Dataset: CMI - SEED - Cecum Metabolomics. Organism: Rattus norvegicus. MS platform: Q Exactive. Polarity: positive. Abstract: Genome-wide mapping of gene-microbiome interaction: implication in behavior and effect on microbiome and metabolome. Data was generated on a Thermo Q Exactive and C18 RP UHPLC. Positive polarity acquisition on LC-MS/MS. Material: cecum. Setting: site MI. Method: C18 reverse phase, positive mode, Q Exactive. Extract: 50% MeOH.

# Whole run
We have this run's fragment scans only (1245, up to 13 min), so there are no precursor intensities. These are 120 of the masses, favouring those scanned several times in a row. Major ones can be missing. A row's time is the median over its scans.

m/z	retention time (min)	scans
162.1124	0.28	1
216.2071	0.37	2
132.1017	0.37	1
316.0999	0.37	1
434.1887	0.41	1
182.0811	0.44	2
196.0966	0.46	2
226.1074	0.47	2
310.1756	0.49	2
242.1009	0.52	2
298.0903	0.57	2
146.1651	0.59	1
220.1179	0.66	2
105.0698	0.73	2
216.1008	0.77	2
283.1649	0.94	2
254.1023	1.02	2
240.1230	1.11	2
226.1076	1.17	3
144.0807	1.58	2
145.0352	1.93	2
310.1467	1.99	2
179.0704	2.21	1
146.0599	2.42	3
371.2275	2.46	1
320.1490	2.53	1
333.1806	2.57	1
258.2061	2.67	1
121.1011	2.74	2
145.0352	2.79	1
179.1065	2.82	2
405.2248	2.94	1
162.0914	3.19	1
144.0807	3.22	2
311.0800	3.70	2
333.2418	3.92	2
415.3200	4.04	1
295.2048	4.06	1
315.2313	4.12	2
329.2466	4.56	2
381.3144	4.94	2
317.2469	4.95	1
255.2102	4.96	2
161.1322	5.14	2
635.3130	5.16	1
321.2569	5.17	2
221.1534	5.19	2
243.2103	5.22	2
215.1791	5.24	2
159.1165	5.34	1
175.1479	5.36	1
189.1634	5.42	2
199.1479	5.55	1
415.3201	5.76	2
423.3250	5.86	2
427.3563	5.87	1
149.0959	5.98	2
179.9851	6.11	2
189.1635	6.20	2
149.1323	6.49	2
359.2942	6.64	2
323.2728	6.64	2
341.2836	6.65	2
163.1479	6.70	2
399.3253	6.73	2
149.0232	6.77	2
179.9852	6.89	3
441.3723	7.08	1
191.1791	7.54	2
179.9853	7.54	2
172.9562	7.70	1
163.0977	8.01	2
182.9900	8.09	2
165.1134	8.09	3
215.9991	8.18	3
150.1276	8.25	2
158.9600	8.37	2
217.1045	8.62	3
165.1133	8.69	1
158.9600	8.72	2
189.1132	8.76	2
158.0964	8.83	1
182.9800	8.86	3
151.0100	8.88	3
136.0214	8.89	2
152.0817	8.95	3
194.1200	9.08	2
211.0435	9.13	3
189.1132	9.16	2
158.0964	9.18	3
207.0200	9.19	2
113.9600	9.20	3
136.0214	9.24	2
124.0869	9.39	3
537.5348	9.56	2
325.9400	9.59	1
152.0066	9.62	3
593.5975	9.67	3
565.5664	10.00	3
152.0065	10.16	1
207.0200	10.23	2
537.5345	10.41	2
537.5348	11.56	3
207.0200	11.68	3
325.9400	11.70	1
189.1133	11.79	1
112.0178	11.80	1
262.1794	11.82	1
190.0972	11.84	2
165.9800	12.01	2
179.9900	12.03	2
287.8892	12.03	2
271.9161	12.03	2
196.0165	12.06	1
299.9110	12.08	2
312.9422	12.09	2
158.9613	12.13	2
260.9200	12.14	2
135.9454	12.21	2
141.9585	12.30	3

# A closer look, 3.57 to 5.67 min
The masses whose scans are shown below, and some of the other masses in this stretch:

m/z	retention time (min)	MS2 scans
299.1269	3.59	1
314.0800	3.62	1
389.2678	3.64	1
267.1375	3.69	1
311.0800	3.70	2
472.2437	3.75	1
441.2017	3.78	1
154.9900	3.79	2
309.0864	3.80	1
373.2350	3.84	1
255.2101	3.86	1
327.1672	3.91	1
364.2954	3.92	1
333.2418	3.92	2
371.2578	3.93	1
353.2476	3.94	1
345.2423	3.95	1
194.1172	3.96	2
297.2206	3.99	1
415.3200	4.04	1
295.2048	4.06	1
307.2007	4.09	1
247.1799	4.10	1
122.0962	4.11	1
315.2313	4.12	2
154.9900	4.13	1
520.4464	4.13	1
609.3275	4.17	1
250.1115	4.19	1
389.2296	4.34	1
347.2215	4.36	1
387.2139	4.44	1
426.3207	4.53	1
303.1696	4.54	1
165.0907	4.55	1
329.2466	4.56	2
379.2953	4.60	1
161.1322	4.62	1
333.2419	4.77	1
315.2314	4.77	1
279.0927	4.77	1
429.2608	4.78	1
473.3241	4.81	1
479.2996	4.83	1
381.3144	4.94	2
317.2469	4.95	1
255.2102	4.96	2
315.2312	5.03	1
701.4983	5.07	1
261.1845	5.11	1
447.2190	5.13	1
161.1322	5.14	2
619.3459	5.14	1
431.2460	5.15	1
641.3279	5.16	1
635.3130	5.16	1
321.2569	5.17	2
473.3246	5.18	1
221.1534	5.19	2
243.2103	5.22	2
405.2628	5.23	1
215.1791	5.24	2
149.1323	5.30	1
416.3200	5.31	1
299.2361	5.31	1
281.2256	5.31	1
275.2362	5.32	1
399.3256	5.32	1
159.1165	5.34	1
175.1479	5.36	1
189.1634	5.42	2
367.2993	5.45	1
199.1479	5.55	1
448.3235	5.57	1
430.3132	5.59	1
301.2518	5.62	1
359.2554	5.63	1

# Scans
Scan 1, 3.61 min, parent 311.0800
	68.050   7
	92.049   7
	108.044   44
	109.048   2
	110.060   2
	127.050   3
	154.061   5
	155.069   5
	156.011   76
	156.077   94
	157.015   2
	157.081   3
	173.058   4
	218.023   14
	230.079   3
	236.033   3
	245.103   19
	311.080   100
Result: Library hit: Sulfadimethoxine; C12H14N4O4S; [M+H]+; COc1cc(NS(=O)(=O)c2ccc(N)cc2)nc(OC)n1. Could also be Sulfadoxine (COc1ncnc(NS(=O)(=O)c2ccc(N)cc2)c1OC).
Peak assignments: 92.049 C6H6N+; 108.044 C6H6NO+; 110.060 C6H8NO+; 127.050 C5H7N2O2+; 154.061 C6H8N3O2+; 156.011 C6H6NO2S+; 156.077 C6H10N3O2+; 218.023 C6H8N3O4S+; 245.103 C12H13N4O2+; 311.080 C12H15N4O4S+ (precursor)

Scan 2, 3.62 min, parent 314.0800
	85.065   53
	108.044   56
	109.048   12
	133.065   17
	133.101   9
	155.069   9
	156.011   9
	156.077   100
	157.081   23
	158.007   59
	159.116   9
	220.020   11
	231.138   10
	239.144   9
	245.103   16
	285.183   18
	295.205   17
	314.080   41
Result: Small ions: 159.116 C12H15+, 156.077 C6H10N3O2+, 133.101 C10H13+, 108.044 C6H6NO+, 85.065 C5H9O+. Formula: undetermined. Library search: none.

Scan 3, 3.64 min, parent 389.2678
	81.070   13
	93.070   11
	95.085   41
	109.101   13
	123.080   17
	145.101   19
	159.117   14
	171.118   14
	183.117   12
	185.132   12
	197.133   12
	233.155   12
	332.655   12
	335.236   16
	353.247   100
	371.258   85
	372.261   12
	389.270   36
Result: Ion formula C24H37O4+; adduct and structure open.
Peak assignments: 81.070 C6H9+; 93.070 C7H9+; 95.085 C7H11+; 109.101 C8H13+; 123.080 C8H11O+; 145.101 C11H13+; 159.117 C12H15+; 171.118 C13H15+; 183.117 C14H15+; 185.132 C14H17+; 197.133 C15H17+; 335.236 C24H31O+; 353.247 C24H33O2+; 371.258 C24H35O3+; 389.270 C24H37O4+ (precursor)

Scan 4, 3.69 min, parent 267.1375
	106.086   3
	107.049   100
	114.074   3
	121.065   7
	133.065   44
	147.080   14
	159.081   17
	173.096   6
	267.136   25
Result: Ion formula C18H19O2+; adduct and structure open.
Peak assignments: 107.049 C7H7O+; 121.065 C8H9O+; 133.065 C9H9O+; 147.080 C10H11O+; 159.081 C11H11O+; 173.096 C12H13O+; 267.136 C18H19O2+ (precursor)

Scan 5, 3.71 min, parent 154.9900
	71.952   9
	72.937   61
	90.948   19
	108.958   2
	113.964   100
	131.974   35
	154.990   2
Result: Reads as inorganic or metal-containing ion.

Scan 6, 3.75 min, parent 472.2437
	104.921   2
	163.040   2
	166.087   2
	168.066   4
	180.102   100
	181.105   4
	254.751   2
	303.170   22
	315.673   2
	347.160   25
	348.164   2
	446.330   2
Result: Formula candidates: C25H34N3O6+, score 0.41. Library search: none.

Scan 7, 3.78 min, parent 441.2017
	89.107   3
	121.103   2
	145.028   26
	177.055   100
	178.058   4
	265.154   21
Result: Diferuloyl putrescine, COc1cc(C=CC(=O)NCCCCNC(=O)C=Cc2ccc(O)c(OC)c2)ccc1O; C24H28N2O6, [M+H]+. No standard was run. Likely class: Cinnamic acids and derivatives.
Peak assignments: 145.028 C9H5O2+; 177.055 C10H9O3+ feruloyl acylium; 265.154 C14H21N2O3+
Candidates for C24H28N2O6 [M+H]+, with the chance of each: Diferuloyl putrescine, COc1cc(C=CC(=O)NCCCCNC(=O)C=Cc2ccc(O)c(OC)c2)ccc1O 95%; not listed 5%

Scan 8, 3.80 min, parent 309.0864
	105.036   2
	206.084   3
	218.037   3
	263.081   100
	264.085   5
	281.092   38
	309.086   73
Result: [M+H]+ of C17H12N2O4, probably Flazin, O=C(O)c1cc2c([nH]c3ccccc32)c(-c2ccc(CO)o2)n1.
Peak assignments: 263.081 C16H11N2O2+; 281.092 C16H13N2O3+; 309.086 C17H13N2O4+ (precursor)
Candidates for C17H12N2O4 [M+H]+, with the chance of each: Flazin, O=C(O)c1cc2c([nH]c3ccccc32)c(-c2ccc(CO)o2)n1 75%; not listed 25%

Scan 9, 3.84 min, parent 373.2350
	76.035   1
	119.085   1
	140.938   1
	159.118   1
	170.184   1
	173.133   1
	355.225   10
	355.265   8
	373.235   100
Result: Likely formula C21H34O4 ([M+Na]+, ion C21H34NaO4+).
Peak assignments: 119.085 C9H11+; 173.133 C13H17+; 355.225 C21H32NaO3+; 373.235 C21H34NaO4+ (precursor)
Candidates for C21H34O4 [M+Na]+, with the chance of each: Carboprostacyclin, CCCCCC(O)C=CC1C(O)CC2CC(=CCCCC(=O)O)CC21 14%; 11-deoxy-11-methylene Prostaglandin D2, C=C1CC(O)C(CC=CCCCC(=O)O)C1C=CC(O)CCCCC 5%; not listed 81%

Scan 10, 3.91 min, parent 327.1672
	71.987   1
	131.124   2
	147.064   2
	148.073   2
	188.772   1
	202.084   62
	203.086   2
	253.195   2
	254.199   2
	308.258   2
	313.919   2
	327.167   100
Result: Tentative composition C17H24N2NaO3+.
Peak assignments: 202.084 C10H13NNaO2+; 327.167 C17H24N2NaO3+ (precursor)

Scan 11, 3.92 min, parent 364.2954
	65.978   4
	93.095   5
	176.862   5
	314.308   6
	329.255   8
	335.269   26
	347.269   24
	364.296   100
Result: Tentative composition C21H38N3O2+. A better scan would help confirm this.
Peak assignments: 335.269 C20H35N2O2+; 347.269 C21H35N2O2+; 364.296 C21H38N3O2+ (precursor)

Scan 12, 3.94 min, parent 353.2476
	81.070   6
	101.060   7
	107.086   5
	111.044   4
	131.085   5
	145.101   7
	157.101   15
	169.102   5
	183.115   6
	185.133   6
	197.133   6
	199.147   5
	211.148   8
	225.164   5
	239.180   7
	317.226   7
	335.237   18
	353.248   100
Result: Ion formula C24H33O2+; adduct and structure open.
Peak assignments: 81.070 C6H9+; 101.060 C5H9O2+; 107.086 C8H11+; 111.044 C6H7O2+; 131.085 C10H11+; 145.101 C11H13+; 157.101 C12H13+; 169.102 C13H13+; 185.133 C14H17+; 197.133 C15H17+; 199.147 C15H19+; 211.148 C16H19+; 225.164 C17H21+; 239.180 C18H23+; 317.226 C24H29+; 335.237 C24H31O+; 353.248 C24H33O2+ (precursor)

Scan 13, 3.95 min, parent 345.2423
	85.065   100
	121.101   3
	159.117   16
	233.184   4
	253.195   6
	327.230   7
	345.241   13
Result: Ion formula C22H33O3+; adduct and structure open.
Peak assignments: 85.065 C5H9O+; 159.117 C12H15+; 253.195 C19H25+; 345.241 C22H33O3+ (precursor)

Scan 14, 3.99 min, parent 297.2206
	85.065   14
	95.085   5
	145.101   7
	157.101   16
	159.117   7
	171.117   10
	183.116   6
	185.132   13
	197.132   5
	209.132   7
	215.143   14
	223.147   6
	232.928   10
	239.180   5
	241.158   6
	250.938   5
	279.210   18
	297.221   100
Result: Ion formula C21H29O+; adduct and structure open. Likely class: Steroids and steroid derivatives. May be an in-source fragment.
Peak assignments: 85.065 C5H9O+; 95.085 C7H11+; 145.101 C11H13+; 157.101 C12H13+; 159.117 C12H15+; 171.117 C13H15+; 183.116 C14H15+; 185.132 C14H17+; 197.132 C15H17+; 209.132 C16H17+; 215.143 C15H19O+; 223.147 C17H19+; 239.180 C18H23+; 241.158 C17H21O+; 279.210 C21H27+; 297.221 C21H29O+ (precursor)

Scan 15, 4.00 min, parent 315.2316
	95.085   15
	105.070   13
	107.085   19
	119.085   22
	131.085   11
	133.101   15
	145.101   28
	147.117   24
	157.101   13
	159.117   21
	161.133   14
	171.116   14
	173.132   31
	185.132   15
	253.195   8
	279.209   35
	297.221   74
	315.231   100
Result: Ion formula C21H31O2+; adduct and structure open.
Peak assignments: 95.085 C7H11+; 105.070 C8H9+; 107.085 C8H11+; 119.085 C9H11+; 131.085 C10H11+; 133.101 C10H13+; 145.101 C11H13+; 147.117 C11H15+; 157.101 C12H13+; 159.117 C12H15+; 161.133 C12H17+; 171.116 C13H15+; 173.132 C13H17+; 185.132 C14H17+; 253.195 C19H25+; 297.221 C21H29O+; 315.231 C21H31O2+ (precursor)
Candidates for C21H30O2 [M+H]+, with the chance of each: CC(=O)C1CCC2=C3CC=C4CC(O)CCC4(C)C3CCC21C 24%; not listed 76%

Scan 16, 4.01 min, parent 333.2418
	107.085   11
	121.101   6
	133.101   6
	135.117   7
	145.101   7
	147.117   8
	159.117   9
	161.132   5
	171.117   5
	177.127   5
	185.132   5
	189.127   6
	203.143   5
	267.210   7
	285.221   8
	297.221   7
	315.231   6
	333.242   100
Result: Level 3: C21H32O3 | [M+H]+ | Alfaxalone or isomer | CC(=O)C1CCC2C3CCC4CC(O)CCC4(C)C3C(=O)CC12C.
Peak assignments: 107.085 C8H11+; 121.101 C9H13+; 133.101 C10H13+; 135.117 C10H15+; 145.101 C11H13+; 147.117 C11H15+; 159.117 C12H15+; 171.117 C13H15+; 185.132 C14H17+; 297.221 C21H29O+; 315.231 C21H31O2+; 333.242 C21H33O3+ (precursor)

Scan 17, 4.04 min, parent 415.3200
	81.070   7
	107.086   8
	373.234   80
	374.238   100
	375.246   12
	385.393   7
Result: Ion formula C27H43O3+; adduct and structure open. A better scan would help confirm this. Some main peaks are unassigned, so the spectrum may be mixed.

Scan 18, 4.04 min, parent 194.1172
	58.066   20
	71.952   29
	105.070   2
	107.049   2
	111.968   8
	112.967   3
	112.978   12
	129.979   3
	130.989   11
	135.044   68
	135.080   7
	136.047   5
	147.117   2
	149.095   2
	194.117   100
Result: Likely formula C11H16NO2 ([M]+, ion C11H16NO2+).
Peak assignments: 58.066 C3H8N+; 135.044 C8H7O2+; 135.080 C9H11O+; 194.117 C11H16NO2+ (precursor)
Candidates for C11H16NO2 [M]+, with the chance of each: (4-carboxyphenyl)methyl-trimethylazanium, C[N+](C)(C)Cc1ccc(C(=O)O)cc1 48%; (3-carboxyphenyl)methyl-trimethylazanium, C[N+](C)(C)Cc1cccc(C(=O)O)c1 3%; not listed 49%

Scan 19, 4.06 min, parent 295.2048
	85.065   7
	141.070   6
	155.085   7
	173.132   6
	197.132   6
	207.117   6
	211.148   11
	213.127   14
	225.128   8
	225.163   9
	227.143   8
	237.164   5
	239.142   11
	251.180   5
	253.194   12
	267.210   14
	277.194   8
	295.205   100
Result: Ion formula C21H27O+; adduct and structure open.
Peak assignments: 85.065 C5H9O+; 141.070 C11H9+; 155.085 C12H11+; 173.132 C13H17+; 197.132 C15H17+; 207.117 C16H15+; 211.148 C16H19+; 213.127 C15H17O+; 225.128 C16H17O+; 225.163 C17H21+; 227.143 C16H19O+; 237.164 C18H21+; 239.142 C17H19O+; 251.180 C19H23+; 253.194 C19H25+; 267.210 C20H27+; 295.205 C21H27O+ (precursor)

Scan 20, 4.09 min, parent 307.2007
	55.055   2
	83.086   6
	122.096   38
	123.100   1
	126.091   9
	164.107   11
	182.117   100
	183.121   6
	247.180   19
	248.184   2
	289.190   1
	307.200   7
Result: Tentative composition C17H27N2O3+.
Peak assignments: 83.086 C6H11+; 122.096 C8H12N+; 126.091 C7H12NO+; 164.107 C10H14NO+; 182.117 C10H16NO2+; 247.180 C15H23N2O+; 307.200 C17H27N2O3+ (precursor)

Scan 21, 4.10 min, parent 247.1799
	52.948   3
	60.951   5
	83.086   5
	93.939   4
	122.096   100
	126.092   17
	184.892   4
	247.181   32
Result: Ion formula C15H23N2O+; adduct and structure open.
Peak assignments: 83.086 C6H11+; 122.096 C8H12N+; 126.092 C7H12NO+; 247.181 C15H23N2O+ (precursor)

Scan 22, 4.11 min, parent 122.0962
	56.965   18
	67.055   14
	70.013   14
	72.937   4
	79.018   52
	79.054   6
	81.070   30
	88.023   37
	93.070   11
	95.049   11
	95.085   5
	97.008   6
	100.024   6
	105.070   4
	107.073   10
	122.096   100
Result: Ion formula C8H12N+; adduct and structure open.

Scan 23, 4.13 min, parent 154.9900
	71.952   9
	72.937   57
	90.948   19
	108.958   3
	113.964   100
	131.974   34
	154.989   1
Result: Reads as inorganic or metal-containing ion.

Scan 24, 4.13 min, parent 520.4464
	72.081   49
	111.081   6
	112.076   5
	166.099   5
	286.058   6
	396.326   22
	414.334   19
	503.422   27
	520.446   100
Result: Likely formula C31H57N3O3 ([M+H]+, ion C31H58N3O3+).

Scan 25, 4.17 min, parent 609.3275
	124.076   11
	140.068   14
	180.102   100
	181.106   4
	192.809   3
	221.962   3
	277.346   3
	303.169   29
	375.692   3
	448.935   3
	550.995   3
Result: Tentative composition C33H45N4O7+. Likely class: Tetrapyrroles and derivatives.
Peak assignments: 124.076 C7H10NO+; 140.068 C5H8N4O+•; 180.102 C10H14NO2+; 303.169 C17H23N2O3+

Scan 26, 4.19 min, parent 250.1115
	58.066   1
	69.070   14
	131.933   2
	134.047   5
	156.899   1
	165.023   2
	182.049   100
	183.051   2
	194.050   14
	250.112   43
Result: Tentatively N-(3-methylbut-2-enyl)-2-methylsulfanyl-7H-purin-6-amine, CSc1nc(NCC=C(C)C)c2[nH]cnc2n1 (C11H15N5S, [M+H]+).
Peak assignments: 69.070 C5H9+; 134.047 C5H4N5+; 182.049 C6H8N5S+; 194.050 C7H8N5S+; 250.112 C11H16N5S+ (precursor)
Candidates for C11H15N5S [M+H]+, with the chance of each: N-(3-methylbut-2-enyl)-2-methylsulfanyl-7H-purin-6-amine, CSc1nc(NCC=C(C)C)c2[nH]cnc2n1 62%; not listed 38%

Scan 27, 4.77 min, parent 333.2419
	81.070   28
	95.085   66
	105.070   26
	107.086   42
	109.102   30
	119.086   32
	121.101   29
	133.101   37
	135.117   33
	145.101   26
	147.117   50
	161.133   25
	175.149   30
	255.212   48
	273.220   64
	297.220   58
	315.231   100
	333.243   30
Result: Likely formula C21H32O3 ([M+H]+, ion C21H33O3+).
Peak assignments: 81.070 C6H9+; 95.085 C7H11+; 105.070 C8H9+; 107.086 C8H11+; 109.102 C8H13+; 119.086 C9H11+; 121.101 C9H13+; 133.101 C10H13+; 135.117 C10H15+; 145.101 C11H13+; 147.117 C11H15+; 161.133 C12H17+; 175.149 C13H19+; 297.220 C21H29O+; 315.231 C21H31O2+; 333.243 C21H33O3+ (precursor)
Candidates for C21H32O3 [M+H]+, with the chance of each: Alfaxalone, CC(=O)C1CCC2C3CCC4CC(O)CCC4(C)C3C(=O)CC12C 24%; CC(=O)C1CCC2C3CCC4CCC(O)CC4(C)C3C(=O)CC12C 6%; CC(=O)C1CCC2C3CCC4CCCC(O)C4(C)C3C(=O)CC12C 5%; CC(=O)C1CCC2C3CCC4CC(O)C(=O)CC4(C)C3CCC12C 5%; CC(=O)C1CCC2(C)C(CCC3C4CCC(=O)OC4(C)CCC32)C1 (in silico) 3%; not listed 57%

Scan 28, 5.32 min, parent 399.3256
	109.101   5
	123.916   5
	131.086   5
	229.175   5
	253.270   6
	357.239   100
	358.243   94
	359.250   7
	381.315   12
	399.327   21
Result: Neutral losses: H2O to 381.315. Small ions: 109.101 C8H13+. Formula: undetermined. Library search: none.

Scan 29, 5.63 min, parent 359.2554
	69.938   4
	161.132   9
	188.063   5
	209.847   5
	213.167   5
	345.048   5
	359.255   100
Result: Tentatively Pregnanetriol, CC(O)C1(O)CCC2C3CCC4CC(O)CCC4(C)C3CCC21C (C21H36O3, [M+Na]+).

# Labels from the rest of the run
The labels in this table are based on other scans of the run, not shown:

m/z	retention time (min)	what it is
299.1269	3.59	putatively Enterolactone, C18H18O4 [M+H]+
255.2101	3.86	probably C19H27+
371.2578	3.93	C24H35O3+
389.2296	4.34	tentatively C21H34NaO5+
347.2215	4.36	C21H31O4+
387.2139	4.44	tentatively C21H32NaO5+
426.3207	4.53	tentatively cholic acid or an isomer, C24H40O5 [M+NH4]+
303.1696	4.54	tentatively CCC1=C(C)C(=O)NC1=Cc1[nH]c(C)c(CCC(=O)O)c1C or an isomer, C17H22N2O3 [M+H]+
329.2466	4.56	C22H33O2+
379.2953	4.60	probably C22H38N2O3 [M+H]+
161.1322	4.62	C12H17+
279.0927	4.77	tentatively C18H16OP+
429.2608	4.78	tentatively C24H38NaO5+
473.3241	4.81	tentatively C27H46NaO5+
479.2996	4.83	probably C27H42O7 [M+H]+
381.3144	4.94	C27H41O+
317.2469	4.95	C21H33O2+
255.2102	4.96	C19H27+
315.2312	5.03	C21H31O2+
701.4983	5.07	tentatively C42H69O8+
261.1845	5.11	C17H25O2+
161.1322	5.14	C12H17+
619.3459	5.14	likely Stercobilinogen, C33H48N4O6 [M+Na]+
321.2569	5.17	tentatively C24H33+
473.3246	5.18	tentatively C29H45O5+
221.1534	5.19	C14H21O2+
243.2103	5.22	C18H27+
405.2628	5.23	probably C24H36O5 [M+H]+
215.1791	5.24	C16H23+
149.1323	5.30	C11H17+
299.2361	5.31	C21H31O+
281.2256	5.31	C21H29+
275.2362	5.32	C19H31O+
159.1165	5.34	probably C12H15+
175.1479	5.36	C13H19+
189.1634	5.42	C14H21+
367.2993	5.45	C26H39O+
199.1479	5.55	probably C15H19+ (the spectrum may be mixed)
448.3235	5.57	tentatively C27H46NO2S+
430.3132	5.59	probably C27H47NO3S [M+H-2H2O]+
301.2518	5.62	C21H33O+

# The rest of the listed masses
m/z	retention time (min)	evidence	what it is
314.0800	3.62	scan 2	unlabelled
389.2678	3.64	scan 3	C24H37O4+
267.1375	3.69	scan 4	C18H19O2+
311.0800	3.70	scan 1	putatively Sulfadimethoxine or an isomer, C12H14N4O4S [M+H]+, often an added standard
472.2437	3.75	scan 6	unlabelled
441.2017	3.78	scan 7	Diferuloyl putrescine, C24H28N2O6 [M+H]+
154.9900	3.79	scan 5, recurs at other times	probably an inorganic or metal-containing ion (perhaps background, or a peak's tail)
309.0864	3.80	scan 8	likely Flazin, C17H12N2O4 [M+H]+
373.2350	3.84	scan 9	probably C21H34O4 [M+Na]+
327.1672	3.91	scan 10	tentatively C17H24N2NaO3+
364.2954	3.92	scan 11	tentatively C21H38N3O2+
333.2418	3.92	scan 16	tentatively Alfaxalone or an isomer, C21H32O3 [M+H]+
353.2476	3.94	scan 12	C24H33O2+
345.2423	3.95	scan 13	C22H33O3+
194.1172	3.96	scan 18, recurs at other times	probably C11H16NO2 [M]+ (perhaps background, or a peak's tail)
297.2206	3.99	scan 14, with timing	probably [M+H-2H2O]+ of the molecule that gives 333.2418 (tentatively Alfaxalone or an isomer)
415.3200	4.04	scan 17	probably C27H43O3+ (the spectrum may be mixed)
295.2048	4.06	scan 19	C21H27O+
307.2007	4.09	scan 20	tentatively C17H27N2O3+
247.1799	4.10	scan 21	C15H23N2O+
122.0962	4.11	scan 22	probably C8H12N+
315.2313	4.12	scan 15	C21H31O2+
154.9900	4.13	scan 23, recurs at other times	probably an inorganic or metal-containing ion (perhaps background, or a peak's tail)
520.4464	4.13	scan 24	probably C31H57N3O3 [M+H]+
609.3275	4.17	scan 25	tentatively C33H45N4O7+
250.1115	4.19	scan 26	tentatively N-(3-methylbut-2-enyl)-2-methylsulfanyl-7H-purin-6-amine, C11H15N5S [M+H]+
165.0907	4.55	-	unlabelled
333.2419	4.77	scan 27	probably C21H32O3 [M+H]+
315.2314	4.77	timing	probably [M+H-H2O]+ of the molecule that gives 333.2419 (C21H32O3)
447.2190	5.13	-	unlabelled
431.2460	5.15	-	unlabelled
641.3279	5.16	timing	probably [M+2Na-H]+ of the molecule that gives 619.3459 (likely Stercobilinogen)
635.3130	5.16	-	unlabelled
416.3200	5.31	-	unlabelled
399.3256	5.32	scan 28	unlabelled
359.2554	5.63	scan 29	tentatively Pregnanetriol, C21H36O3 [M+Na]+

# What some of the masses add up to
- At 3.92 min, 2 masses probably come from one molecule, tentatively Alfaxalone or an isomer (C21H32O3): 333.2418 [M+H]+ and 297.2206 [M+H-2H2O]+.
- At 4.77 min, 2 masses probably come from one molecule, C21H32O3: 333.2419 [M+H]+ and 315.2314 [M+H-H2O]+.
- At 5.14 min, 2 masses probably come from one molecule, likely Stercobilinogen (C33H48N4O6): 619.3459 [M+Na]+ and 641.3279 [M+2Na-H]+.